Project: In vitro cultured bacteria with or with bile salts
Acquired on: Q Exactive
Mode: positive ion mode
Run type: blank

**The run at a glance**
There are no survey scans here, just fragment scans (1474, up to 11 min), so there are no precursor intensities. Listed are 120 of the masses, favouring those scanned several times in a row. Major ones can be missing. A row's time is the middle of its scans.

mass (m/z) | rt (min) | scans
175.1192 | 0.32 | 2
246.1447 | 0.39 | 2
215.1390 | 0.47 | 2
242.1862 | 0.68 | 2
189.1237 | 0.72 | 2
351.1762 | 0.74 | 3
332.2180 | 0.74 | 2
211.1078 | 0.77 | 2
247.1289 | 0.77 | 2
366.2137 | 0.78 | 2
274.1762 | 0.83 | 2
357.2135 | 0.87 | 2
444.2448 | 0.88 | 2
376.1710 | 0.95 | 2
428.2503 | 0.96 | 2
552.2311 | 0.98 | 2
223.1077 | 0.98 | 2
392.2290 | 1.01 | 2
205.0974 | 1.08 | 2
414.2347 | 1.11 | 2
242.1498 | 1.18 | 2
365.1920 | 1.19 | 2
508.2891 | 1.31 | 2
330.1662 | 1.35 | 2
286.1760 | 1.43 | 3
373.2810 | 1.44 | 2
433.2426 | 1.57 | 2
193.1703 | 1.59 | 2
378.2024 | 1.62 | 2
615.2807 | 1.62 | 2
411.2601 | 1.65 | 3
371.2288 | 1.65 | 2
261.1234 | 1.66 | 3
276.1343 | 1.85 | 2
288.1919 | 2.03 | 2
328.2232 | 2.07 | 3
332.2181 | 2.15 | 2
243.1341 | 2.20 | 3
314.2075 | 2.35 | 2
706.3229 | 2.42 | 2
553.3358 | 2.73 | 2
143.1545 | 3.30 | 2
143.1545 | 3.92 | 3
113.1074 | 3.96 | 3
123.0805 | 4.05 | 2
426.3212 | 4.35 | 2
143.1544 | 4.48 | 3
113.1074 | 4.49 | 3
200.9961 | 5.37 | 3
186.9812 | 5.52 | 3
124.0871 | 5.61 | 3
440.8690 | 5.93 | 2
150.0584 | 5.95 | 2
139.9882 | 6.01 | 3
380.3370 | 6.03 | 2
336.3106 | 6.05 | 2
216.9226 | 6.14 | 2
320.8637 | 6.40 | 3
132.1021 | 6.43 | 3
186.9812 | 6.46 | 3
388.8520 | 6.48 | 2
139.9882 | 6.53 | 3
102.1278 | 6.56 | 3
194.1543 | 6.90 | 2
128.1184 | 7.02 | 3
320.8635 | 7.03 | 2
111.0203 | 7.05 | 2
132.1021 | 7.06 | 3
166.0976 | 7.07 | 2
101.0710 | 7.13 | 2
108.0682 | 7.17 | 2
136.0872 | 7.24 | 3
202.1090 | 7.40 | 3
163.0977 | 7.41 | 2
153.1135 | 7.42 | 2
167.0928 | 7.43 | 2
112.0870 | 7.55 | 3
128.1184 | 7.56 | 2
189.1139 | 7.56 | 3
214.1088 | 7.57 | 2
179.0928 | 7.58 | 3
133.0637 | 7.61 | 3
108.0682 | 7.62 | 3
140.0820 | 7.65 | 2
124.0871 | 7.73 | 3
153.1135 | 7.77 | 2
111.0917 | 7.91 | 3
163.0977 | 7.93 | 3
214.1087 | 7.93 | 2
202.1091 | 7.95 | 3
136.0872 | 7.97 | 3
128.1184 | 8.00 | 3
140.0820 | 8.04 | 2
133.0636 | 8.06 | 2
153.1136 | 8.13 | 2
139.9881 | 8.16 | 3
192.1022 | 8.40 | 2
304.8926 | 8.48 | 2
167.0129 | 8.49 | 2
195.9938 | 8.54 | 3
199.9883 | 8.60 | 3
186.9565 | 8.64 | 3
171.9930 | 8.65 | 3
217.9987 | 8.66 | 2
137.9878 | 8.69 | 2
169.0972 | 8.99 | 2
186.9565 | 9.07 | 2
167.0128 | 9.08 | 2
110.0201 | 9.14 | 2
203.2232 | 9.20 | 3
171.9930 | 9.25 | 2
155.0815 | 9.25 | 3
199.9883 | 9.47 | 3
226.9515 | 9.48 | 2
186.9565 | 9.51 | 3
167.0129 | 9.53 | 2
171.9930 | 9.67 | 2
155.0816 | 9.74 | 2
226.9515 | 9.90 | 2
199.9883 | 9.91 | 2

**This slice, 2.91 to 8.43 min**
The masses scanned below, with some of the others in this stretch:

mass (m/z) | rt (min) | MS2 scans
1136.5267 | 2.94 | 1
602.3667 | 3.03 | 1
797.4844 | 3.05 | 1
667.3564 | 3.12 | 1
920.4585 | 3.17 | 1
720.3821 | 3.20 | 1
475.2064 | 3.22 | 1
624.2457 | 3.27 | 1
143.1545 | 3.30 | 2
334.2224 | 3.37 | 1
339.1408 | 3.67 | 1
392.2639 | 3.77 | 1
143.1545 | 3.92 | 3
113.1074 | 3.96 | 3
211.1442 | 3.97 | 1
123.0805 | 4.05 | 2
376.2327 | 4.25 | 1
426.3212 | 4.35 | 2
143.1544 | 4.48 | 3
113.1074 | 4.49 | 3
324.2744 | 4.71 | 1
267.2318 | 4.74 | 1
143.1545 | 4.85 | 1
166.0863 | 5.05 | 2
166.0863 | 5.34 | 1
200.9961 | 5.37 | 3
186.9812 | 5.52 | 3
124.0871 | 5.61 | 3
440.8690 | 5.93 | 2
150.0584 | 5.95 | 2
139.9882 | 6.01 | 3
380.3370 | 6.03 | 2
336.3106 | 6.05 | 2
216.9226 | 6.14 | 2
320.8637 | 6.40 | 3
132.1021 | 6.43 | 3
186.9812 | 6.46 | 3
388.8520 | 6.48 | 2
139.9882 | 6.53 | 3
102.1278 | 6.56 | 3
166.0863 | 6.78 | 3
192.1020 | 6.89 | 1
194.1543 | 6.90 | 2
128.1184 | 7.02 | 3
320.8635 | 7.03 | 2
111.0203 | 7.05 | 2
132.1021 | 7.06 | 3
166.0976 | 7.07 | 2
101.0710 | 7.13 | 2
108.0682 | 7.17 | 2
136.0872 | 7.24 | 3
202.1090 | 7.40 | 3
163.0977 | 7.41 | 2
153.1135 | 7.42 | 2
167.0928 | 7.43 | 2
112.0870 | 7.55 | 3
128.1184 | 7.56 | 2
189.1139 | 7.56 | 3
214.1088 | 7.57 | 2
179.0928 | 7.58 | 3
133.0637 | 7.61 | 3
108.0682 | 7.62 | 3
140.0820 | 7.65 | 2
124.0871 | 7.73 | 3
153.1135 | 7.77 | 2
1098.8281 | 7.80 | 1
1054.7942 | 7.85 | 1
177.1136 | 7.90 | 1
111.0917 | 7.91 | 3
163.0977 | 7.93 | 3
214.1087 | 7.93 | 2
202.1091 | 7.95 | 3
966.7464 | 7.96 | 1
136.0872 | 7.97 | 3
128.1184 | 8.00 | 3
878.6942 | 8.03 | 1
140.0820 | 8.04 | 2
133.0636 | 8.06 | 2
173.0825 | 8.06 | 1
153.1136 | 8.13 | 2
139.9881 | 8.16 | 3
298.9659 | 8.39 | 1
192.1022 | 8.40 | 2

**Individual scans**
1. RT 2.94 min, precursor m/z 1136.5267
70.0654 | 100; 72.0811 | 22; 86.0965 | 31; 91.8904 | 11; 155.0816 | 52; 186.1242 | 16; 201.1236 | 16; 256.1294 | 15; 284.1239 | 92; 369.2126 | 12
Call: Small ions: 155.0816 C7H11N2O2+, 86.0965 C5H12N+, 72.0811 C4H10N+, 70.0654 C4H8N+.

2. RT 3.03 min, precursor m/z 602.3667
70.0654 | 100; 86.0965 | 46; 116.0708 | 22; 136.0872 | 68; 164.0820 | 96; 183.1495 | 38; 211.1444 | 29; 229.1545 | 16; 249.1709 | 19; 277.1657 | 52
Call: Small ions: 136.0872 C7H10N3+, 116.0708 C5H10NO2+, 86.0965 C5H12N+, 70.0654 C4H8N+.

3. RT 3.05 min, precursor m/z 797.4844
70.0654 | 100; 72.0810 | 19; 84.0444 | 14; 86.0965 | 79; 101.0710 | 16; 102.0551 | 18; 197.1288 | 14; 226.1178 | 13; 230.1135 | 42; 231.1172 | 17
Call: Small ions: 102.0551 C4H8NO2+, 101.0710 C4H9N2O+, 86.0965 C5H12N+, 84.0444 C4H6NO+, 72.0810 C4H10N+, 70.0654 C4H8N+.

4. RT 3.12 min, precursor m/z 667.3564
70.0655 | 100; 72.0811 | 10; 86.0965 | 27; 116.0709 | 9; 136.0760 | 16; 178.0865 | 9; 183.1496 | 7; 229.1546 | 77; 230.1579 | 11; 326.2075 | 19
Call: Small ions: 136.0760 C8H10NO+, 116.0709 C5H10NO2+, 86.0965 C5H12N+, 72.0811 C4H10N+, 70.0655 C4H8N+.

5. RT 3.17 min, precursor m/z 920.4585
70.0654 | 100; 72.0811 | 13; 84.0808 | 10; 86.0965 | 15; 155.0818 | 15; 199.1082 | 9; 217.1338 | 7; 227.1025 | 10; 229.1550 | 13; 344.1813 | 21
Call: Small ions: 155.0818 C7H11N2O2+, 86.0965 C5H12N+, 84.0808 C5H10N+, 72.0811 C4H10N+, 70.0654 C4H8N+.

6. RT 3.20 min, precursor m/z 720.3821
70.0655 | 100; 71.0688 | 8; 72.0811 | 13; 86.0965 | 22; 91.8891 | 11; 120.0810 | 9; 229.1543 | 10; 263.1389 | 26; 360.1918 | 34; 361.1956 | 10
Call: C35H54N5O11+; most likely C35H53N5O11 as [M+H]+. No structure assigned. A better scan would help confirm this.
Fragment ions:
360.1918 C19H26N3O4+
263.1389 C14H19N2O3+
229.1543 C11H21N2O3+
120.0810 C8H10N+
86.0965 C5H12N+
72.0811 C4H10N+
70.0655 C4H8N+

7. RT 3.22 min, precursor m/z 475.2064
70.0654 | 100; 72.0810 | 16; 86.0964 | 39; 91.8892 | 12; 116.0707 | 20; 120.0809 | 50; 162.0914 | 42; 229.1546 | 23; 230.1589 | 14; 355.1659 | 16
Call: Small ions: 120.0809 C8H10N+, 116.0707 C5H10NO2+, 86.0964 C5H12N+, 72.0810 C4H10N+, 70.0654 C4H8N+. Ranked ion formulas (unconfirmed): C24H31N2O8+, score 0.08.

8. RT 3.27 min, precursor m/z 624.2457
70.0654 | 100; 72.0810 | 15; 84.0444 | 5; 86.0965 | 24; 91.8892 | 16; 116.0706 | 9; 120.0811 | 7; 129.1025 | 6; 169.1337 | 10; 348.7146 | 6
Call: C29H39N5NaO7S+; most likely C29H39N5O7S as [M+Na]+. No structure assigned. Another ion of the same compound would help confirm this.
Fragment ions:
169.1337 C9H17N2O+
129.1025 C6H13N2O+
120.0811 C8H10N+
116.0706 C5H10NO2+
86.0965 C5H12N+
84.0444 C4H6NO+
72.0810 C4H10N+
70.0654 C4H8N+

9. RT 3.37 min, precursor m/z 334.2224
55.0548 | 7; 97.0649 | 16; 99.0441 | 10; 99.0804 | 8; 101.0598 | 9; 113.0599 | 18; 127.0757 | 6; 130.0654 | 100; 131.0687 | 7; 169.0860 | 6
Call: Ion formula probably C16H32NO6+.
Fragment ions:
169.0860 C9H13O3+
127.0757 C7H11O2+
113.0599 C6H9O2+
101.0598 C5H9O2+
99.0804 C6H11O+
99.0441 C5H7O2+
97.0649 C6H9O+
55.0548 C4H7+

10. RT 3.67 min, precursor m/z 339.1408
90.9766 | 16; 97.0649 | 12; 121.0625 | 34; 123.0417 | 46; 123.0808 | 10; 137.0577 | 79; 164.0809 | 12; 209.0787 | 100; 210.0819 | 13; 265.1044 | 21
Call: C15H24NaO7+; most likely C15H24O7 as [M+Na]+. No structure assigned.
Fragment ions:
265.1044 C12H18NaO5+ loss of C3H6O2
209.0787 C9H14NaO4+
137.0577 C6H10NaO2+
123.0808 C8H11O+
123.0417 C5H8NaO2+
121.0625 C6H10NaO+
97.0649 C6H9O+

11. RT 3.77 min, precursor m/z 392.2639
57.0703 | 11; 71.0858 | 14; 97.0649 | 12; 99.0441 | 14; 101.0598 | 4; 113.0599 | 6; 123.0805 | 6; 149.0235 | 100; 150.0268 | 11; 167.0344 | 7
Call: C19H38NO7+; most likely C19H34O7 as [M+NH4]+. No structure assigned.
Fragment ions:
167.0344 C8H7O4+
149.0235 C8H5O3+
123.0805 C8H11O+
113.0599 C6H9O2+
101.0598 C5H9O2+
99.0441 C5H7O2+
97.0649 C6H9O+
71.0858 C5H11+
57.0703 C4H9+

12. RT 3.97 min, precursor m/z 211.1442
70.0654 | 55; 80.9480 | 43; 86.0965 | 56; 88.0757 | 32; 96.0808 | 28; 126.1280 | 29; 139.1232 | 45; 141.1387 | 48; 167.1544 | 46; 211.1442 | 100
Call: Ion formula probably C11H19N2O2+.
Fragment ions:
211.1442 C11H19N2O2+ precursor
167.1544 C10H19N2+ loss of CO2
141.1387 C8H17N2+ loss of C3H2O2
139.1232 C8H15N2+ loss of C3H4O2
126.1280 C8H16N+ loss of C3H3NO2
96.0808 C6H10N+
88.0757 C4H10NO+
86.0965 C5H12N+
70.0654 C4H8N+

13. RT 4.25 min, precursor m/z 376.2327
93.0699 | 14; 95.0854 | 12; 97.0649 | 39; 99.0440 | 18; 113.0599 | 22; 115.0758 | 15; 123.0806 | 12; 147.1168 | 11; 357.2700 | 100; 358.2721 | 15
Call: C18H34NO7+; most likely C18H30O7 as [M+NH4]+. No structure assigned. A better scan would help confirm this.
Fragment ions:
147.1168 C11H15+
123.0806 C8H11O+
115.0758 C6H11O2+
113.0599 C6H9O2+
99.0440 C5H7O2+
97.0649 C6H9O+
95.0854 C7H11+
93.0699 C7H9+

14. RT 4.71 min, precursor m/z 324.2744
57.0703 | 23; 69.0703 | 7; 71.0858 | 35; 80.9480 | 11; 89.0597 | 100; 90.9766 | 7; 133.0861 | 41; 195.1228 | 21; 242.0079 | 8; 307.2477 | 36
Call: [M+NH4]+ of C16H34O5; best candidate, uncertain: CCCCCCCCOCCOCCOCCOCCO. Class: Organooxygen compounds.
Fragment ions:
307.2477 C16H35O5+ loss of NH3
195.1228 C8H19O5+
133.0861 C6H13O3+
89.0597 C4H9O2+
71.0858 C5H11+
69.0703 C5H9+
57.0703 C4H9+
Structure candidates for C16H34O5 [M+NH4]+, most likely first:
CCCCCCCCOCCOCCOCCOCCO 0.61
something else 0.39

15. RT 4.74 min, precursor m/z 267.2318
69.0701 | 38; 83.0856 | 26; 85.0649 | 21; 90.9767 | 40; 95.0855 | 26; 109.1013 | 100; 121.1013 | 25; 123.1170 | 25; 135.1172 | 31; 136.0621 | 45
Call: C17H31O2+; most likely C17H30O2 as [M+H]+. No structure assigned.
Fragment ions:
135.1172 C10H15+
123.1170 C9H15+
121.1013 C9H13+
109.1013 C8H13+
95.0855 C7H11+
85.0649 C5H9O+
83.0856 C6H11+
69.0701 C5H9+

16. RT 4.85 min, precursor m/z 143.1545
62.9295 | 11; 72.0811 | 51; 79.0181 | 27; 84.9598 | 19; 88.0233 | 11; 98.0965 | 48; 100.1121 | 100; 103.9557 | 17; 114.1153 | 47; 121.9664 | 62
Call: Composition C8H19N2+; not identified further.
Fragment ions:
100.1121 C6H14N+ loss of C2H5N
98.0965 C6H12N+ loss of C2H7N
72.0811 C4H10N+ loss of C4H9N

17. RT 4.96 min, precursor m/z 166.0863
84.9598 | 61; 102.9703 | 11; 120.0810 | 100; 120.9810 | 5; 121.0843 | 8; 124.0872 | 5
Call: [M+H]+ of C9H11NO2; best candidate, uncertain: Phenylalanine, NC(Cc1ccccc1)C(=O)O.
Fragment ions:
120.0810 C8H10N+ loss of CH2O2
Structure candidates for C9H11NO2 [M+H]+, most likely first:
Phenylalanine, NC(Cc1ccccc1)C(=O)O 0.50
something else 0.50

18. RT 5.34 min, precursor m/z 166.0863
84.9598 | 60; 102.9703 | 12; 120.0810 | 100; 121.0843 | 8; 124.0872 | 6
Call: [M+H]+ of C9H11NO2; best candidate, uncertain: Phenylalanine, NC(Cc1ccccc1)C(=O)O.
Fragment ions:
120.0810 C8H10N+ loss of CH2O2
Structure candidates for C9H11NO2 [M+H]+, most likely first:
Phenylalanine, NC(Cc1ccccc1)C(=O)O 0.50
something else 0.50

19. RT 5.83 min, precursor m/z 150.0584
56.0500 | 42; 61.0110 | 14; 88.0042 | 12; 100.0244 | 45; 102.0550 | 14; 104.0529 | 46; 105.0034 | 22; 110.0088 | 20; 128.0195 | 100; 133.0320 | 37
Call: C5H12NO2S+; most likely C5H11NO2S as [M+H]+. No structure assigned. Some main peaks are unassigned, so the spectrum may be mixed.

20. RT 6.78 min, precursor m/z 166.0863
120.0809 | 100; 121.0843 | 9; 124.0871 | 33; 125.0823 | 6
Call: Phenylalanine, NC(Cc1ccccc1)C(=O)O; C9H11NO2, [M+H]+. No standard was run. Class: Carboxylic acids and derivatives.
Fragment ions:
120.0809 C8H10N+ phenylalanine immonium
Structure candidates for C9H11NO2 [M+H]+, most likely first:
Phenylalanine, NC(Cc1ccccc1)C(=O)O 0.90
something else 0.10

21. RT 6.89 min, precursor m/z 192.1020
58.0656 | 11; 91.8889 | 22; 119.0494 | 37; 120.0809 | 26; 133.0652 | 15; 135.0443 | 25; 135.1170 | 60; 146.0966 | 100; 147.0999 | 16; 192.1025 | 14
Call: Composition C11H14NO2+; not identified further.
Fragment ions:
192.1025 C11H14NO2+ precursor
146.0966 C10H12N+ loss of CH2O2
135.0443 C8H7O2+ loss of C3H7N
133.0652 C9H9O+ loss of C2H5NO
120.0809 C8H10N+ loss of C3H4O2
119.0494 C8H7O+ loss of C3H7NO
58.0656 C3H8N+

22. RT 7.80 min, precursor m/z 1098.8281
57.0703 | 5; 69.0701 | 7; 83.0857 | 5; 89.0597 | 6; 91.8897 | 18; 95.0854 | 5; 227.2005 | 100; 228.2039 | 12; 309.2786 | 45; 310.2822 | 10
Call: Small ions: 95.0854 C7H11+, 89.0597 C4H9O2+, 83.0857 C6H11+, 69.0701 C5H9+.

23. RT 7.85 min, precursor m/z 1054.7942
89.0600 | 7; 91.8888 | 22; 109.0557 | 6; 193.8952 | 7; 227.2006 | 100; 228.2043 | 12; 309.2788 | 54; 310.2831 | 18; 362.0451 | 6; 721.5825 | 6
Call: Small ions: 89.0600 C4H9O2+.

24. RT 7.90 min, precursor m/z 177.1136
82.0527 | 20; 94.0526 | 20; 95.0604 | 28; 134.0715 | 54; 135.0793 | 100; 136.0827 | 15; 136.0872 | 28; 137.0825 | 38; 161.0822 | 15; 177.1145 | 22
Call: Composition C9H13N4+; not identified further. Another ion of the same compound would help confirm this.
Fragment ions:
177.1145 C9H13N4+ precursor
161.0822 C8H9N4+ loss of CH4
137.0825 C6H9N4+ loss of C3H4
136.0872 C7H10N3+ loss of C2H3N
135.0793 C7H9N3+•
134.0715 C7H8N3+ loss of C2H5N
95.0604 C5H7N2+ loss of C4H6N2
94.0526 C5H6N2+•

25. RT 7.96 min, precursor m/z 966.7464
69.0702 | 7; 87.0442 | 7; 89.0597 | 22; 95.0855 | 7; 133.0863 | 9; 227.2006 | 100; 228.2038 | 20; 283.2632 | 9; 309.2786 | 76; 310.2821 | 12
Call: Small ions: 133.0863 C6H13O3+, 95.0855 C7H11+, 89.0597 C4H9O2+, 87.0442 C4H7O2+, 69.0702 C5H9+.

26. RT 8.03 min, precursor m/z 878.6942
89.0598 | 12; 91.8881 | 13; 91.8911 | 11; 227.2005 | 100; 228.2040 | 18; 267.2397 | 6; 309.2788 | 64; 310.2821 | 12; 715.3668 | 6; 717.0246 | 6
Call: C48H96NO12+; most likely C48H92O12 as [M+NH4]+. No structure assigned. A better scan would help confirm this.
Fragment ions:
309.2788 C20H37O2+
227.2005 C14H27O2+
Structure candidates for C48H92O12 [M+NH4]+, most likely first:
CCCCCCCCC=CCCCCCCCC(=O)OCCOCCOCCOCCOCCOCCOCCOCCOCCOC(=O)CCCCCCCCCCC (in silico) 0.15
something else 0.85

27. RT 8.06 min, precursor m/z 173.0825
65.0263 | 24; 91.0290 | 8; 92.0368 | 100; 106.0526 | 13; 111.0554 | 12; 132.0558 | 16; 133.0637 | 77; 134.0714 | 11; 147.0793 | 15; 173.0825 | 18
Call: Composition C9H9N4+; not identified further. May be an in-source fragment.
Fragment ions:
173.0825 C9H9N4+ precursor
147.0793 C8H9N3+•
134.0714 C7H8N3+ loss of C2HN
133.0637 C7H7N3+•
132.0558 C7H6N3+ loss of C2H3N
106.0526 C6H6N2+•
92.0368 C5H4N2+•
91.0290 C5H3N2+ loss of C4H6N2
65.0263 C4H3N+•

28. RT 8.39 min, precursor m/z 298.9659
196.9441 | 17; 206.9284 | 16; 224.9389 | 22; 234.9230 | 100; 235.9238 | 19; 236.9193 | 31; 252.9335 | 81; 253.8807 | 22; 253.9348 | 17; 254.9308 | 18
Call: Likely inorganic or metal-containing ion.

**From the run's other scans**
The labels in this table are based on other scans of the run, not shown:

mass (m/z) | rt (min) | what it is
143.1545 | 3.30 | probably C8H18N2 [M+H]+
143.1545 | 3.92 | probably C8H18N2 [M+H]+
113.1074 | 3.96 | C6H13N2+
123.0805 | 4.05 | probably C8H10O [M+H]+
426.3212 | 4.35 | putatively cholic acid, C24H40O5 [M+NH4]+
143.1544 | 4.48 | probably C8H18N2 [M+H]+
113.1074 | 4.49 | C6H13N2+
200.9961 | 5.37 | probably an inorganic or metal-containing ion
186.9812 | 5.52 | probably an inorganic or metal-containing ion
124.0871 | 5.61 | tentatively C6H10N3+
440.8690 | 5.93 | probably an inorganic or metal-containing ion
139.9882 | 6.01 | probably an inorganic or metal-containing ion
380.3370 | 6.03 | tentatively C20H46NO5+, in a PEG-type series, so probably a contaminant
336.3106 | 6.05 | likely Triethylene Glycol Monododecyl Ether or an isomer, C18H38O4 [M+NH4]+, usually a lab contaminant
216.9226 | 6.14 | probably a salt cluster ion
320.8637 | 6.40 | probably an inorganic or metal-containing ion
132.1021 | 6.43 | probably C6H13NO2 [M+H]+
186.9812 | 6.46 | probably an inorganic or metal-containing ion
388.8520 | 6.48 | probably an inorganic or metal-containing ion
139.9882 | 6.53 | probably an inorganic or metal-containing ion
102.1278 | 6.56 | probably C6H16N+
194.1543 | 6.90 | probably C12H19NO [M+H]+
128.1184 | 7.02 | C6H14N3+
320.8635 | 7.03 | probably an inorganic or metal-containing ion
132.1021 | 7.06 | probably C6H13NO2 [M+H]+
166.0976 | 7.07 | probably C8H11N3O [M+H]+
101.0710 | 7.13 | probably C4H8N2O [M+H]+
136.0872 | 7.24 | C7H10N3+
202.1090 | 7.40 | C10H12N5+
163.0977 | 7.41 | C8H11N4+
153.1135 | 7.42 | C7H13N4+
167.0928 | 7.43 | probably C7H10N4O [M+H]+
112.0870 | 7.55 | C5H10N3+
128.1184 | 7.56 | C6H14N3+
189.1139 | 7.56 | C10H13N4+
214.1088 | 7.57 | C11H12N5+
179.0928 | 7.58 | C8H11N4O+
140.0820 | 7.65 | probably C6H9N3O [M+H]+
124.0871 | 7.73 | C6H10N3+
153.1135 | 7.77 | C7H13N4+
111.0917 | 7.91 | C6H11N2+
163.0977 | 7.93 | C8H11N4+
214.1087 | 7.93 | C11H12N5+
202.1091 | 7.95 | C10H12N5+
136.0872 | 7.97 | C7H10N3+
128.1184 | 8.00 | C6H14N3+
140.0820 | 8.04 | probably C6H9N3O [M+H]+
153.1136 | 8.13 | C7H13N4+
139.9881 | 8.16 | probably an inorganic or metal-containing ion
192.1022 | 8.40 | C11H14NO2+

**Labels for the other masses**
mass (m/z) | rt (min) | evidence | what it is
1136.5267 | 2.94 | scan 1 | unlabelled
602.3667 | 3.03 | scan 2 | unlabelled
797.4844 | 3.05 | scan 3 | unlabelled
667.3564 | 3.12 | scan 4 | unlabelled
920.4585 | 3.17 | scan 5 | unlabelled
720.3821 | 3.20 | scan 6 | probably C35H53N5O11 [M+H]+
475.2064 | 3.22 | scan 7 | unlabelled
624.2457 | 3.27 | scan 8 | probably C29H39N5O7S [M+Na]+
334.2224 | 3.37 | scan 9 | tentatively C16H32NO6+
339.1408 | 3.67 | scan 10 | probably C15H24O7 [M+Na]+
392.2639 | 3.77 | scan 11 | probably C19H34O7 [M+NH4]+
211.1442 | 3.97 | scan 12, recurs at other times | tentatively C11H19N2O2+ (perhaps background, or a peak's tail)
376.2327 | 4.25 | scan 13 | probably C18H30O7 [M+NH4]+
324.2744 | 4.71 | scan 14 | tentatively CCCCCCCCOCCOCCOCCOCCO, C16H34O5 [M+NH4]+, usually a lab contaminant
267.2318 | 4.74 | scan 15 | probably C17H30O2 [M+H]+
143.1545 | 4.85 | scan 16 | C8H19N2+
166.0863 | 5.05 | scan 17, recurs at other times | tentatively Phenylalanine, C9H11NO2 [M+H]+ (perhaps background, or a peak's tail)
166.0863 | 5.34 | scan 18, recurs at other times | tentatively Phenylalanine, C9H11NO2 [M+H]+ (perhaps background, or a peak's tail)
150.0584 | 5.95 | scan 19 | probably C5H11NO2S [M+H]+ (the spectrum may be mixed)
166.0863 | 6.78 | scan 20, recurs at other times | Phenylalanine, C9H11NO2 [M+H]+ (perhaps background, or a peak's tail)
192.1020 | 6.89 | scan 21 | C11H14NO2+
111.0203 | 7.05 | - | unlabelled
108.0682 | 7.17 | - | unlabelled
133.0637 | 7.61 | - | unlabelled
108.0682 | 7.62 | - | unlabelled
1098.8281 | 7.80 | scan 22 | unlabelled
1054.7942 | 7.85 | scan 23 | unlabelled
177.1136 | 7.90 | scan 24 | probably C9H13N4+
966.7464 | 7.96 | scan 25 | unlabelled
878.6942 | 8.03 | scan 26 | probably C48H92O12 [M+NH4]+
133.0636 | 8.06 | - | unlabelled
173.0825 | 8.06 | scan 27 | probably C9H9N4+
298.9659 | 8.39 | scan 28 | probably an inorganic or metal-containing ion